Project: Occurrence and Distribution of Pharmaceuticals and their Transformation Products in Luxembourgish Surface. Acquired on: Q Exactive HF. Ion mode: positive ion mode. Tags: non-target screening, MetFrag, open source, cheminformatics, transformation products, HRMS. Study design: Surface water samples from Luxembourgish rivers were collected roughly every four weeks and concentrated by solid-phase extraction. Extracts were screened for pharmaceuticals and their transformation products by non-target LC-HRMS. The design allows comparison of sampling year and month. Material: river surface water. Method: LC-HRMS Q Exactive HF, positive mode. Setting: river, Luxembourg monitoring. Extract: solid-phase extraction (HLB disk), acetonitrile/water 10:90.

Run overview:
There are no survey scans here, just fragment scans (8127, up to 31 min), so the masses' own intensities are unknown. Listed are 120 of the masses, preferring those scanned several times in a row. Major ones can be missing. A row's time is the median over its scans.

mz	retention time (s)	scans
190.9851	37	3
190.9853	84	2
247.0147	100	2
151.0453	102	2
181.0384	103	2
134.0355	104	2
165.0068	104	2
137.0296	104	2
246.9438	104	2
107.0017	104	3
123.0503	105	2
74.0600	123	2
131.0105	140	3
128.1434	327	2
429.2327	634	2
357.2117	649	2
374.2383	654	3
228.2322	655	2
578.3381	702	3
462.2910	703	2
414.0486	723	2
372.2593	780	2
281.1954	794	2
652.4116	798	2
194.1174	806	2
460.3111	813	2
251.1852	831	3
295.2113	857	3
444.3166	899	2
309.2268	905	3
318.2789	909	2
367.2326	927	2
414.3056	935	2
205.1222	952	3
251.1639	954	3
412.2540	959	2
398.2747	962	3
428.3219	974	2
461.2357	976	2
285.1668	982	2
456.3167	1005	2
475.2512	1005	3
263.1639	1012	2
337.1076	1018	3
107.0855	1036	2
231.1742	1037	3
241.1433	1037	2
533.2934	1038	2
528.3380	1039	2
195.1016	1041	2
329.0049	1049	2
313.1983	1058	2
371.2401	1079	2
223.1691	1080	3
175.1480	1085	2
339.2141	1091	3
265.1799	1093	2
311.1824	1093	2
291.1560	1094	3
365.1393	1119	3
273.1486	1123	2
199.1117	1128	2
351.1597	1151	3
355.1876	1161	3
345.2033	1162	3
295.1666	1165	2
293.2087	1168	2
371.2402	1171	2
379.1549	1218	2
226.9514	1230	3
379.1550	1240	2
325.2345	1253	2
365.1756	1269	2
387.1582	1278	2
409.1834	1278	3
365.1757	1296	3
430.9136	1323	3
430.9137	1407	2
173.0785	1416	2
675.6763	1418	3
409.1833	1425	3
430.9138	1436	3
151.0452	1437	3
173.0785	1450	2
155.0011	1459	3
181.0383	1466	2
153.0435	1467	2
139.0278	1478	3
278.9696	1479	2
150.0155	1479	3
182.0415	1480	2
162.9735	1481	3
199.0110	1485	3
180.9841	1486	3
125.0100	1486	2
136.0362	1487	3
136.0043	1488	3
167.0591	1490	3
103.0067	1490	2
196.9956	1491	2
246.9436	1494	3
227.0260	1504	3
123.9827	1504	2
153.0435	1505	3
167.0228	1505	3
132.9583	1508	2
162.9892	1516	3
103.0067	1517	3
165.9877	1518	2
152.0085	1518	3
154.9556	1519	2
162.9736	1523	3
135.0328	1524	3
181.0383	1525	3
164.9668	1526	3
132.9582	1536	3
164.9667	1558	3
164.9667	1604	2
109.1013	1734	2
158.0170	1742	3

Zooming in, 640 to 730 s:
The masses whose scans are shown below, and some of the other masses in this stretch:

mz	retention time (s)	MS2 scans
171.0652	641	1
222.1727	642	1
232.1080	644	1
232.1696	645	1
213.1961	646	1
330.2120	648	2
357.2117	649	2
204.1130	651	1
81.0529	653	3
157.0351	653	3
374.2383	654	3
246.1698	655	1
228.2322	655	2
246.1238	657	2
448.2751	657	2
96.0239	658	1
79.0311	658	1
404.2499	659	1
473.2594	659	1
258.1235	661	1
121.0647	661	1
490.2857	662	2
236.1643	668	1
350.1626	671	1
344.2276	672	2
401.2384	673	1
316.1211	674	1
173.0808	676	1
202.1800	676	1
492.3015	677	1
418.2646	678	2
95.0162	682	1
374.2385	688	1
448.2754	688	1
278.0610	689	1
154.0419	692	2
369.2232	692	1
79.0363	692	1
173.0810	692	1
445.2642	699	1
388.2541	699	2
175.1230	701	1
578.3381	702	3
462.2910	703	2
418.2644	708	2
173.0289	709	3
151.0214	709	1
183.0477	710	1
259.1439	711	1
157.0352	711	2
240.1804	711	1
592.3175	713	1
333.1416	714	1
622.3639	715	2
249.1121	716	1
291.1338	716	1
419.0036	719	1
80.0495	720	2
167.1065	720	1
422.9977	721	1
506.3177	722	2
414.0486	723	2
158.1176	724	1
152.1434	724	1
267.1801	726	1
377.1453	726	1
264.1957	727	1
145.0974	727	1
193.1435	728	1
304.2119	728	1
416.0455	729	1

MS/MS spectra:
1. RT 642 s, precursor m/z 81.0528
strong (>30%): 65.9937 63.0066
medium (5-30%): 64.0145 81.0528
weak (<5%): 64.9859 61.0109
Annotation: Ion formula probably C5H6N+. What was isolated is the M+1 isotope of that ion.

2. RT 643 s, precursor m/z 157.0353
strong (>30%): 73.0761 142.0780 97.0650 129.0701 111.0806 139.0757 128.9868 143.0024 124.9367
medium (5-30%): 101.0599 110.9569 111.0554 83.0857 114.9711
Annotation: Ion formula probably C4H13O2S2+. This ion alone may not settle the call.

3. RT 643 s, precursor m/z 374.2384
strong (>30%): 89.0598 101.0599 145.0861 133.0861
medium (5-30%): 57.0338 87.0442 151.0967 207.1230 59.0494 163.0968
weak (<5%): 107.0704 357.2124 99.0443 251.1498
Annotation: Tentatively 1,3-bis[2-[2-(2-hydroxyethoxy)ethoxy]ethoxy]propan-2-ol, OCCOCCOCCOCC(O)COCCOCCOCCO or a related isomer (C15H32O9, [M+NH4]+). Estimated probability 0.51. Likely class: Glycerolipids.
Candidates for C15H32O9 [M+NH4]+, with the chance of each:
  1,3-bis[2-[2-(2-hydroxyethoxy)ethoxy]ethoxy]propan-2-ol, OCCOCCOCCOCC(O)COCCOCCOCCO, p=0.32
  OCCOCCOCC(COCCOCCO)OCCOCCO, p=0.07
  OCCOCCOCCOCCOCCOCCOCC(O)CO, p=0.04
  none of these, p=0.57
Peak assignments:
  163.0968: C7H15O4+
  151.0967: C6H15O4+
  145.0861: C7H13O3+
  133.0861: C6H13O3+
  107.0704: C4H11O3+
  101.0599: C5H9O2+
  89.0598: C4H9O2+
  87.0442: C4H7O2+
  59.0494: C3H7O+
  57.0338: C3H5O+

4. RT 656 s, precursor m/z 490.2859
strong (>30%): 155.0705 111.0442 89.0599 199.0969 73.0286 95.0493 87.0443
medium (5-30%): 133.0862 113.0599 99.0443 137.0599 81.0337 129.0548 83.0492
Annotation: C20H44NO12+; most likely C20H40O12 as [M+NH4]+. No structure assigned. Estimated probability 0.94. Likely class: Organooxygen compounds.
Peak assignments:
  199.0969: C10H15O4+
  155.0705: C8H11O3+
  137.0599: C8H9O2+
  133.0862: C6H13O3+
  129.0548: C6H9O3+
  113.0599: C6H9O2+
  111.0442: C6H7O2+
  99.0443: C5H7O2+
  95.0493: C6H7O+
  89.0599: C4H9O2+
  87.0443: C4H7O2+
  83.0492: C5H7O+
  81.0337: C5H5O+
  73.0286: C3H5O2+

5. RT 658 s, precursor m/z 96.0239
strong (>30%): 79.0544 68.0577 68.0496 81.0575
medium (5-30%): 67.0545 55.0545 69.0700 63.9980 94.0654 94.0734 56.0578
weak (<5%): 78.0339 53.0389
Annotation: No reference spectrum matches. No confident formula.

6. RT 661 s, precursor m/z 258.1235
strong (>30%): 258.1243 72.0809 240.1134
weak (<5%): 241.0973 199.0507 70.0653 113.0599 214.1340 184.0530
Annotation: C14H16N3O2+; most likely C14H15N3O2 as [M+H]+. No structure assigned. Estimated probability 0.93.
Peak assignments:
  258.1243: precursor
  241.0973: C14H13N2O2+ (loss of NH3)
  240.1134: C14H14N3O+ (loss of H2O)
  199.0507: C11H7N2O2+ (loss of C3H9N)
  72.0809: C4H10N+
  70.0653: C4H8N+

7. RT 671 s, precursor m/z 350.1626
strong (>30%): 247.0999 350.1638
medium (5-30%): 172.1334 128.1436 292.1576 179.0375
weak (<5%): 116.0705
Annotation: C18H25ClN3O2+; most likely C18H24ClN3O2 as [M+H]+. No structure assigned. Estimated probability 0.98. Likely class: Quinolines and derivatives.
Candidates for C18H24ClN3O2 [M+H]+, with the chance of each:
  CCN(CCCC(C)Nc1ccnc2cc(Cl)ccc12)CC(=O)O (in silico), p=0.19
  none of these, p=0.81
Peak assignments:
  350.1638: precursor
  292.1576: C16H23ClN3+ (loss of C2H2O2)
  247.0999: C14H16ClN2+
  179.0375: C9H8ClN2+
  172.1334: C9H18NO2+
  128.1436: C8H18N+

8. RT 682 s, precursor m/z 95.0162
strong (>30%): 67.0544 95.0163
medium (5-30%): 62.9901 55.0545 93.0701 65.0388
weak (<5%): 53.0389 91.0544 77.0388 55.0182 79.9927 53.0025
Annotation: C2H7O2S+; most likely C2H6O2S as [M+H]+. No structure assigned.

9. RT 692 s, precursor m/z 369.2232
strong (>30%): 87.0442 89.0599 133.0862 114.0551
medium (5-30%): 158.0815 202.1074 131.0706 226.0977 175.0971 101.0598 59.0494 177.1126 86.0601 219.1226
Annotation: Ion formula probably C15H33N2O8+. This ion alone may not settle the call. Estimated probability 0.72.
Peak assignments:
  219.1226: C10H19O5+
  202.1074: C9H16NO4+
  177.1126: C8H17O4+
  175.0971: C8H15O4+
  158.0815: C7H12NO3+
  133.0862: C6H13O3+
  131.0706: C6H11O3+
  114.0551: C5H8NO2+
  101.0598: C5H9O2+
  89.0599: C4H9O2+
  87.0442: C4H7O2+
  86.0601: C4H8NO+
  59.0494: C3H7O+

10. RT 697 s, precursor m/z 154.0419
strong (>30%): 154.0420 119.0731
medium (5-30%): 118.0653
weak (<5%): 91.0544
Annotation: Ion formula C8H9ClN+; adduct and structure open. Estimated probability 0.99.
Candidates for C8H8ClN [M+H]+, with the chance of each:
  5-chloro-2,3-dihydro-1H-indole, Clc1ccc2c(c1)CCN2, p=0.12
  4-chloro-2,3-dihydro-1H-indole, Clc1cccc2c1CCN2, p=0.08
  7-chloro-2,3-dihydro-1H-indole, Clc1cccc2c1NCC2, p=0.07
  6-chloro-2,3-dihydro-1H-indole, Clc1ccc2c(c1)NCC2, p=0.03
  none of these, p=0.70
Peak assignments:
  154.0420: precursor
  119.0731: C8H9N+•
  118.0653: C8H8N+ (loss of HCl)
  91.0544: C7H7+ (loss of CH2ClN)

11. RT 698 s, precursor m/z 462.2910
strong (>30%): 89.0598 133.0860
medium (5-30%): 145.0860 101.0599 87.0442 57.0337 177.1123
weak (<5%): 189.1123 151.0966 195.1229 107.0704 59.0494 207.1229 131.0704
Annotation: C19H44NO11+; most likely C19H40O11 as [M+NH4]+. No structure assigned. Estimated probability 0.99. Likely class: Glycerolipids.
Candidates for C19H40O11 [M+NH4]+, with the chance of each:
  OCCOCCOCCOCCOCC(O)COCCOCCOCCOCCO (in silico), p=0.06
  OCCOCCOCCOCCOCCOCC(O)COCCOCCOCCO (in silico), p=0.05
  none of these, p=0.89
Peak assignments:
  177.1123: C8H17O4+
  145.0860: C7H13O3+
  133.0860: C6H13O3+
  101.0599: C5H9O2+
  89.0598: C4H9O2+
  87.0442: C4H7O2+
  57.0337: C3H5O+

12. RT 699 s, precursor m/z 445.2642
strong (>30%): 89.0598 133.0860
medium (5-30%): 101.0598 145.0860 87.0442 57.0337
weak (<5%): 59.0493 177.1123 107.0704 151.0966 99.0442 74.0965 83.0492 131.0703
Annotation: Comes out with scan 11, and the two masses fit one molecule, C19H40O11, as [M+NH4]+ there and [M+H]+ here. That would make the ion C19H41O11+.
Peak assignments:
  145.0860: C7H13O3+
  133.0860: C6H13O3+
  101.0598: C5H9O2+
  89.0598: C4H9O2+
  87.0442: C4H7O2+
  57.0337: C3H5O+

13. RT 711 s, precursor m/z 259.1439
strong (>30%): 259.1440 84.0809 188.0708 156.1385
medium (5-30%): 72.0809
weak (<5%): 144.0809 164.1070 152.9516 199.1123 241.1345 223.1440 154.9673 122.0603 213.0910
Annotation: C15H19N2O2+; most likely C15H18N2O2 as [M+H]+. No structure assigned. Estimated probability 0.97. Likely class: Indoles and derivatives.
Candidates for C15H18N2O2 [M+H]+, with the chance of each:
  O=C(O)c1[nH]c2ccccc2c1CCN1CCCC1 (in silico), p=0.05
  3-(2-pyrrolidin-1-ylethyl)-1H-indole-5-carboxylic acid, O=C(O)c1ccc2[nH]cc(CCN3CCCC3)c2c1, p=0.05
  3-(2-pyrrolidin-1-ylethyl)-1H-indole-4-carboxylic acid, O=C(O)c1cccc2[nH]cc(CCN3CCCC3)c12, p=0.04
  none of these, p=0.86
Peak assignments:
  259.1440: precursor
  188.0708: C11H10NO2+ (loss of C4H9N)
  164.1070: C10H14NO+ (loss of C5H5NO)
  144.0809: C10H10N+
  84.0809: C5H10N+
  72.0809: C4H10N+

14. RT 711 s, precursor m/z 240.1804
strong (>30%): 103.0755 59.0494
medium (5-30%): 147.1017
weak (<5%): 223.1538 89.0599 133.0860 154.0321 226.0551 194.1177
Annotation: C10H22O5, seen as [M+NH4]+; assigned to Tetraglyme, COCCOCCOCCOCCOC. Estimated probability 0.99. Likely class: Organooxygen compounds.
Candidates for C10H22O5 [M+NH4]+, with the chance of each:
  Tetraglyme, COCCOCCOCCOCCOC, p=0.99
  none of these, p=0.01
Peak assignments:
  147.1017: C7H15O3+ from *CCOCCOCCOC
  103.0755: C5H11O2+ from *CCOCCOC
  59.0494: C3H7O+

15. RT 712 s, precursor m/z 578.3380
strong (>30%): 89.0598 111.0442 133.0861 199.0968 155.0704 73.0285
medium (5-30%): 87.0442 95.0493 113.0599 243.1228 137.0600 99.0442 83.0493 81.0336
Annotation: C24H52NO14+; most likely C24H48O14 as [M+NH4]+. No structure assigned. Estimated probability 0.95. Likely class: Organooxygen compounds.
Peak assignments:
  243.1228: C12H19O5+
  199.0968: C10H15O4+
  155.0704: C8H11O3+
  137.0600: C8H9O2+
  133.0861: C6H13O3+
  113.0599: C6H9O2+
  111.0442: C6H7O2+
  99.0442: C5H7O2+
  95.0493: C6H7O+
  89.0598: C4H9O2+
  87.0442: C4H7O2+
  83.0493: C5H7O+
  81.0336: C5H5O+
  73.0285: C3H5O2+

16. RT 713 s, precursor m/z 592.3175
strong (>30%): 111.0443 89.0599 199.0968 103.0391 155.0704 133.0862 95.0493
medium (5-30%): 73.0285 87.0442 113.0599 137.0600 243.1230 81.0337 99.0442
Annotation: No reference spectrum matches. Candidate ion formulas, none certain: C24H50NO15+ 0.45. Fragments with one fitting formula: 155.0704 C8H11O3+, 133.0862 C6H13O3+, 113.0599 C6H9O2+, 111.0443 C6H7O2+, 103.0391 C4H7O3+, 99.0442 C5H7O2+, 95.0493 C6H7O+, 89.0599 C4H9O2+, 87.0442 C4H7O2+, 81.0337 C5H5O+, 73.0285 C3H5O2+.

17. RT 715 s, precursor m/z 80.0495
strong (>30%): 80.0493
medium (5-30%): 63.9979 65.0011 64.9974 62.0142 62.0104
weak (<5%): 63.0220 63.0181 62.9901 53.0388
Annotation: Ion formula probably C5H6N+.

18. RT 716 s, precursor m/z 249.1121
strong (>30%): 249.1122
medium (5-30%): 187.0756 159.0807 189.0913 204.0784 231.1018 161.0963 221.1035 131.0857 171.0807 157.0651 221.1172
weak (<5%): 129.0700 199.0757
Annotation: Ion formula C14H17O4+; adduct and structure open. Estimated probability 1.00.
Peak assignments:
  249.1122: precursor
  231.1018: C14H15O3+ (loss of H2O)
  221.1172: C13H17O3+ (loss of CO)
  204.0784: C12H12O3+•
  199.0757: C13H11O2+
  189.0913: C12H13O2+ (loss of C2H4O2)
  187.0756: C12H11O2+ (loss of C2H6O2)
  171.0807: C12H11O+ (loss of C2H6O3)
  161.0963: C11H13O+ (loss of C3H4O3)
  159.0807: C11H11O+ (loss of C3H6O3)
  157.0651: C11H9O+ (loss of C3H8O3)
  131.0857: C10H11+
  129.0700: C10H9+

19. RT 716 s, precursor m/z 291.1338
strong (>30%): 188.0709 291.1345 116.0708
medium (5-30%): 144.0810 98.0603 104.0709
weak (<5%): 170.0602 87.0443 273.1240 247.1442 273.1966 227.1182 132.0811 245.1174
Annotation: C15H19N2O4+; most likely C15H18N2O4 as [M+H]+. No structure assigned. Estimated probability 0.99. Likely class: Indoles and derivatives.
Peak assignments:
  291.1345: precursor
  188.0709: C11H10NO2+
  144.0810: C10H10N+
  116.0708: C5H10NO2+
  104.0709: C4H10NO2+
  98.0603: C5H8NO+

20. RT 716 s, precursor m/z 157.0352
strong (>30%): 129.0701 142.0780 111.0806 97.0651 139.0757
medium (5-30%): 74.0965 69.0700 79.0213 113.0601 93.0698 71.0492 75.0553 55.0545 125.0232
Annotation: Ion formula probably C4H13O2S2+. This ion alone may not settle the call.

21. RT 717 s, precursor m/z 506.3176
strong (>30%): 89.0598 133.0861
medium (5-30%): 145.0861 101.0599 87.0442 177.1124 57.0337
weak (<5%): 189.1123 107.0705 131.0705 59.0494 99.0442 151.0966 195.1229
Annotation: Level 3: related to the [M+NH4]+ ion of undecaethylene glycol, OCCOCCOCCOCCOCCOCCOCCOCCOCCOCCOCCO, with -CH2 (-14.0157 Da). (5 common, 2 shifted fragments) Formula C21H44O12, [M+NH4]+. Probably one CH2 fewer (demethylated form or lower homolog); the site is not known. The scaffold is a hypothesis.
Peak assignments:
  177.1124: C8H17O4+
  133.0861: C6H13O3+
  131.0705: C6H11O3+
  89.0598: C4H9O2+
  87.0442: C4H7O2+
  59.0494: C3H7O+

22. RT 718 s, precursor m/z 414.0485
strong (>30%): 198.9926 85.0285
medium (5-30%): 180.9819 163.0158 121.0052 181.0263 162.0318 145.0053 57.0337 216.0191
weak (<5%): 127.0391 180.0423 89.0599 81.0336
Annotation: Sucralose, C12H19Cl3O8, [M+NH4]+, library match (level 2). SMILES OCC1OC(OC2(CCl)OC(CCl)C(O)C2O)C(O)C(O)C1Cl Isomers are not excluded. Belongs to Organic oxygen compounds / Organooxygen compounds.
Peak assignments:
  198.9926: C6H9Cl2O3+
  180.9819: C6H7Cl2O2+
  180.0423: C6H11ClNO3+
  163.0158: C6H8ClO3+
  162.0318: C6H9ClNO2+
  145.0053: C6H6ClO2+
  127.0391: C6H7O3+
  121.0052: C4H6ClO2+
  85.0285: C4H5O2+

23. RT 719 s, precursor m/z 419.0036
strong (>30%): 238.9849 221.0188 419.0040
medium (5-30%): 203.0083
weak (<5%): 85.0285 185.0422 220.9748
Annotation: Comes out with scan 22, and together they fit one molecule, C12H19Cl3O8, as [M+NH4]+ there and [M+Na]+ here. [M+Na]+ of C12H19Cl3O8: Sucralose, OCC1OC(OC2(CCl)OC(CCl)C(O)C2O)C(O)C(O)C1Cl, or an isomer much like it. Estimated probability 0.96. Likely class: Organooxygen compounds.
Candidates for C12H19Cl3O8 [M+Na]+, with the chance of each:
  Sucralose, OCC1OC(OC2(CCl)OC(CCl)C(O)C2O)C(O)C(O)C1Cl, p=0.50
  none of these, p=0.50
Peak assignments:
  419.0040: precursor
  238.9849: C6H10Cl2NaO4+
  221.0188: C6H11ClNaO5+
  203.0083: C6H9ClNaO4+

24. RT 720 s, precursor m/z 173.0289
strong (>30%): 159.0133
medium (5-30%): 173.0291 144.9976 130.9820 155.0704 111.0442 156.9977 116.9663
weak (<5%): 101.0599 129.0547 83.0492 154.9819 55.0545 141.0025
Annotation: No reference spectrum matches. No confident formula.

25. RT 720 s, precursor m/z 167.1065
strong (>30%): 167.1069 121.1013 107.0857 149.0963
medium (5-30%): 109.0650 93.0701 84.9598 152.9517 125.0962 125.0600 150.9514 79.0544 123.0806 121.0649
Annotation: Ion formula C10H15O2+; adduct and structure open. Estimated probability 1.00.
Peak assignments:
  167.1069: precursor
  149.0963: C10H13O+ (loss of H2O)
  125.0962: C8H13O+ (loss of C2H2O)
  125.0600: C7H9O2+ (loss of C3H6)
  123.0806: C8H11O+ (loss of C2H4O)
  121.1013: C9H13+ (loss of CH2O2)
  121.0649: C8H9O+ (loss of C2H6O)
  109.0650: C7H9O+ (loss of C3H6O)
  107.0857: C8H11+ (loss of C2H4O2)
  93.0701: C7H9+ (loss of C3H6O2)
  79.0544: C6H7+ (loss of C4H8O2)

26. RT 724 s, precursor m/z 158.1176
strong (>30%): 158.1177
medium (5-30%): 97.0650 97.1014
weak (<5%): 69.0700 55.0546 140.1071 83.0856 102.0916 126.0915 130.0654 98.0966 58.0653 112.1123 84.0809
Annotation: C8H16NO2+; most likely C8H15NO2 as [M+H]+. No structure assigned. Estimated probability 0.71.
Peak assignments:
  158.1177: precursor
  140.1071: C8H14NO+ (loss of H2O)
  126.0915: C7H12NO+ (loss of CH4O)
  112.1123: C7H14N+ (loss of CH2O2)
  102.0916: C5H12NO+ (loss of C3H4O)
  98.0966: C6H12N+ (loss of C2H4O2)
  97.1014: C7H13+ (loss of CH3NO2)
  97.0650: C6H9O+ (loss of C2H7NO)
  83.0856: C6H11+ (loss of C2H5NO2)
  69.0700: C5H9+ (loss of C3H7NO2)
  58.0653: C3H8N+
  55.0546: C4H7+

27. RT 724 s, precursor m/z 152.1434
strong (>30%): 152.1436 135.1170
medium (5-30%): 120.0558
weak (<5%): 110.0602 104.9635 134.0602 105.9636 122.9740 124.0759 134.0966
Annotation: Ion formula C10H18N+; adduct and structure open. Estimated probability 1.00. Likely class: Organonitrogen compounds.
Peak assignments:
  152.1436: precursor
  135.1170: C10H15+ (loss of NH3)

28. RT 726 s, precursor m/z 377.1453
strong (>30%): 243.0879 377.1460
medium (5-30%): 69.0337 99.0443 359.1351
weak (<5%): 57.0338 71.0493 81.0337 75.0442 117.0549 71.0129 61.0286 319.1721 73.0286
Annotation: [M+H]+ of Riboflavin (C17H20N4O6); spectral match. Cc1cc2nc3c(=O)[nH]c(=O)nc-3n(CC(O)C(O)C(O)CO)c2cc1C. (Organoheterocyclic compounds > Pteridines and derivatives).
Peak assignments:
  377.1460: precursor
  359.1351: C17H19N4O5+ (loss of H2O)
  243.0879: C12H11N4O2+ from *n1c2nc(=O)[nH]c(=O)c-2nc2cc(C)c(C)cc21
  117.0549: C5H9O3+
  99.0443: C5H7O2+
  81.0337: C5H5O+
  75.0442: C3H7O2+
  73.0286: C3H5O2+
  71.0493: C4H7O+
  71.0129: C3H3O2+
  69.0337: C4H5O+
  61.0286: C2H5O2+
  57.0338: C3H5O+

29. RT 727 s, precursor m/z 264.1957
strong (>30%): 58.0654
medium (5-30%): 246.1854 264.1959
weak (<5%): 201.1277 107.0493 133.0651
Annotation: Neutral formula C16H25NO2 ([M+H]+); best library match Desvenlafaxine, SMILES CN(C)CC(c1ccc(O)cc1)C1(O)CCCCC1. Compound class: Organic oxygen compounds / Organooxygen compounds.
Peak assignments:
  264.1959: precursor
  246.1854: C16H24NO+ (loss of H2O)
  201.1277: C14H17O+
  133.0651: C9H9O+
  107.0493: C7H7O+
  58.0654: C3H8N+ dimethyliminium

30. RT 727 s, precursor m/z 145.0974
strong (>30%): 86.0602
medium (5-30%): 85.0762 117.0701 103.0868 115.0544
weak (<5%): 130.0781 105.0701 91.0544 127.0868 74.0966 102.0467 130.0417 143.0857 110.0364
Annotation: C6H13N2O2+; most likely C6H12N2O2 as [M+H]+. No structure assigned. Estimated probability 0.98. Likely class: Carboxylic acids and derivatives.
Candidates for C6H12N2O2 [M+H]+, with the chance of each:
  N,N'-Diacetylethylenediamine, CC(=O)NCCNC(C)=O, p=0.34
  none of these, p=0.66
Peak assignments:
  103.0868: C4H11N2O+ (loss of C2H2O)
  86.0602: C4H8NO+ (loss of C2H5NO)
  85.0762: C4H9N2+ (loss of C2H4O2)

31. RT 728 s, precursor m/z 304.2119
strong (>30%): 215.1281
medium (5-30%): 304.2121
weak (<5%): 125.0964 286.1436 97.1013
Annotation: C15H30NO5+; most likely C15H30NO5 as [M]+. No structure assigned. Estimated probability 0.78.
Candidates for C15H30NO5 [M]+, with the chance of each:
  C[N+](C)(CCO)CCOC(=O)CCCCCCCC(=O)O (in silico), p=0.18
  none of these, p=0.82
Peak assignments:
  304.2121: precursor
  215.1281: C11H19O4+ (loss of C4H11NO)

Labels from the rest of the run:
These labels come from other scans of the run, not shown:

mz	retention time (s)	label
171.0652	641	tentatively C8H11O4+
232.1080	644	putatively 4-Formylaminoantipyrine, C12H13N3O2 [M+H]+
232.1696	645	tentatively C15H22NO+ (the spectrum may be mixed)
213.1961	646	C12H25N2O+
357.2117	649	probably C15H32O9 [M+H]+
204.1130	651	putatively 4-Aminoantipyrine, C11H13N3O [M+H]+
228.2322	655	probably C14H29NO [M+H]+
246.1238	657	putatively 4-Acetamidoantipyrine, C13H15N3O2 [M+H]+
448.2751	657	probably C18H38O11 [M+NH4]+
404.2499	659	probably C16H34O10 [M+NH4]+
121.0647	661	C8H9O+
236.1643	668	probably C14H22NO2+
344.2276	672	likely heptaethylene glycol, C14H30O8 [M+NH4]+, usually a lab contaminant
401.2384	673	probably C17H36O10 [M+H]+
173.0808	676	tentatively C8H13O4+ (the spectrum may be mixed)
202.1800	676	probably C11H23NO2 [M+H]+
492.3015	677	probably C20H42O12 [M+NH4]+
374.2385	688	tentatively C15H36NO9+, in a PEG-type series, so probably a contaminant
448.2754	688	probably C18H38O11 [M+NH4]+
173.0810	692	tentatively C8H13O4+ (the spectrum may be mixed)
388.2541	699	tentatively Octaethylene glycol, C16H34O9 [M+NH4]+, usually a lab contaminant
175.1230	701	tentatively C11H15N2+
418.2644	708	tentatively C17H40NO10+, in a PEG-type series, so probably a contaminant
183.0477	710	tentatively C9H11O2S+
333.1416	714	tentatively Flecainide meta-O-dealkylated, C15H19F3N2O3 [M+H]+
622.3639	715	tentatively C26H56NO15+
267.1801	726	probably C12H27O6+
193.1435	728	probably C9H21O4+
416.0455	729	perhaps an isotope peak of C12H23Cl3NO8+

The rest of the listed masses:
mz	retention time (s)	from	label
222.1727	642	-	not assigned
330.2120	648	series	likely a PEG-type polymer or detergent, in a series 44.026 Da apart in neutral mass
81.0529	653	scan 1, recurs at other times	perhaps an isotope peak of C5H6N+ (perhaps background, or a peak's tail)
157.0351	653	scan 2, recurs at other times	tentatively C4H13O2S2+ (perhaps background, or a peak's tail)
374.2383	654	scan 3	tentatively 1,3-bis[2-[2-(2-hydroxyethoxy)ethoxy]ethoxy]propan-2-ol or an isomer, C15H32O9 [M+NH4]+, usually a lab contaminant
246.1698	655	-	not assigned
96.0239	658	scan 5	not assigned
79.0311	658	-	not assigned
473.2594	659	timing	probably [M+H]+ of the molecule that gives 490.2857 (C20H40O12)
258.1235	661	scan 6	probably C14H15N3O2 [M+H]+
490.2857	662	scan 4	probably C20H40O12 [M+NH4]+
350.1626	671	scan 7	probably C18H24ClN3O2 [M+H]+
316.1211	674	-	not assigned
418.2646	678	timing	probably [M+NH4]+ of the molecule that gives 401.2384 (C17H36O10)
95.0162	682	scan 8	probably C2H6O2S [M+H]+
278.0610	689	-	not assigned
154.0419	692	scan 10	C8H9ClN+
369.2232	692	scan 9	tentatively C15H33N2O8+
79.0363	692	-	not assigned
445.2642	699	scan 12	probably C19H40O11 [M+H]+
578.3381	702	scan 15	probably C24H48O14 [M+NH4]+
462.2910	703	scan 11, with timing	probably [M+NH4]+ of the molecule that gives 445.2642 (C19H40O11)
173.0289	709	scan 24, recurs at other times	not assigned (perhaps background, or a peak's tail)
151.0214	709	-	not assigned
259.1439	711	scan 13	probably C15H18N2O2 [M+H]+
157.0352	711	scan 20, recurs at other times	tentatively C4H13O2S2+ (perhaps background, or a peak's tail)
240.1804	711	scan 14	Tetraglyme, C10H22O5 [M+NH4]+, usually a lab contaminant
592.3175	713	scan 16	not assigned
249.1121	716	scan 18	C14H17O4+
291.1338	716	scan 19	probably C15H18N2O4 [M+H]+
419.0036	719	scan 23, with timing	probably [M+Na]+ of the molecule that gives 414.0486 (putatively Sucralose or an isomer)
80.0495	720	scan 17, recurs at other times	tentatively C5H6N+ (perhaps background, or a peak's tail)
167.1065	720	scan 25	C10H15O2+
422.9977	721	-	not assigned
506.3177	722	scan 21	probably C21H44O12 [M+NH4]+, in a PEG-type series, so probably a contaminant
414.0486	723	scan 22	putatively Sucralose or an isomer, C12H19Cl3O8 [M+NH4]+
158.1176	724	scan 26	probably C8H15NO2 [M+H]+
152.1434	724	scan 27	C10H18N+
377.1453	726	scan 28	putatively Riboflavin, C17H20N4O6 [M+H]+
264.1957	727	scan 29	putatively Desvenlafaxine, C16H25NO2 [M+H]+
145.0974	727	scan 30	probably C6H12N2O2 [M+H]+
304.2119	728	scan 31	probably C15H30NO5 [M]+

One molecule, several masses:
- At 662 s, 2 masses probably come from one molecule, C20H40O12: 490.2857 [M+NH4]+ and 473.2594 [M+H]+.
- At 673 s, 2 masses probably come from one molecule, C17H36O10: 401.2384 [M+H]+ and 418.2646 [M+NH4]+.
- At 699 s, 2 masses probably come from one molecule, C19H40O11: 445.2642 [M+H]+ and 462.2910 [M+NH4]+.
- At 723 s, 2 masses probably come from one molecule, putatively Sucralose or an isomer (C12H19Cl3O8): 414.0486 [M+NH4]+ and 419.0036 [M+Na]+.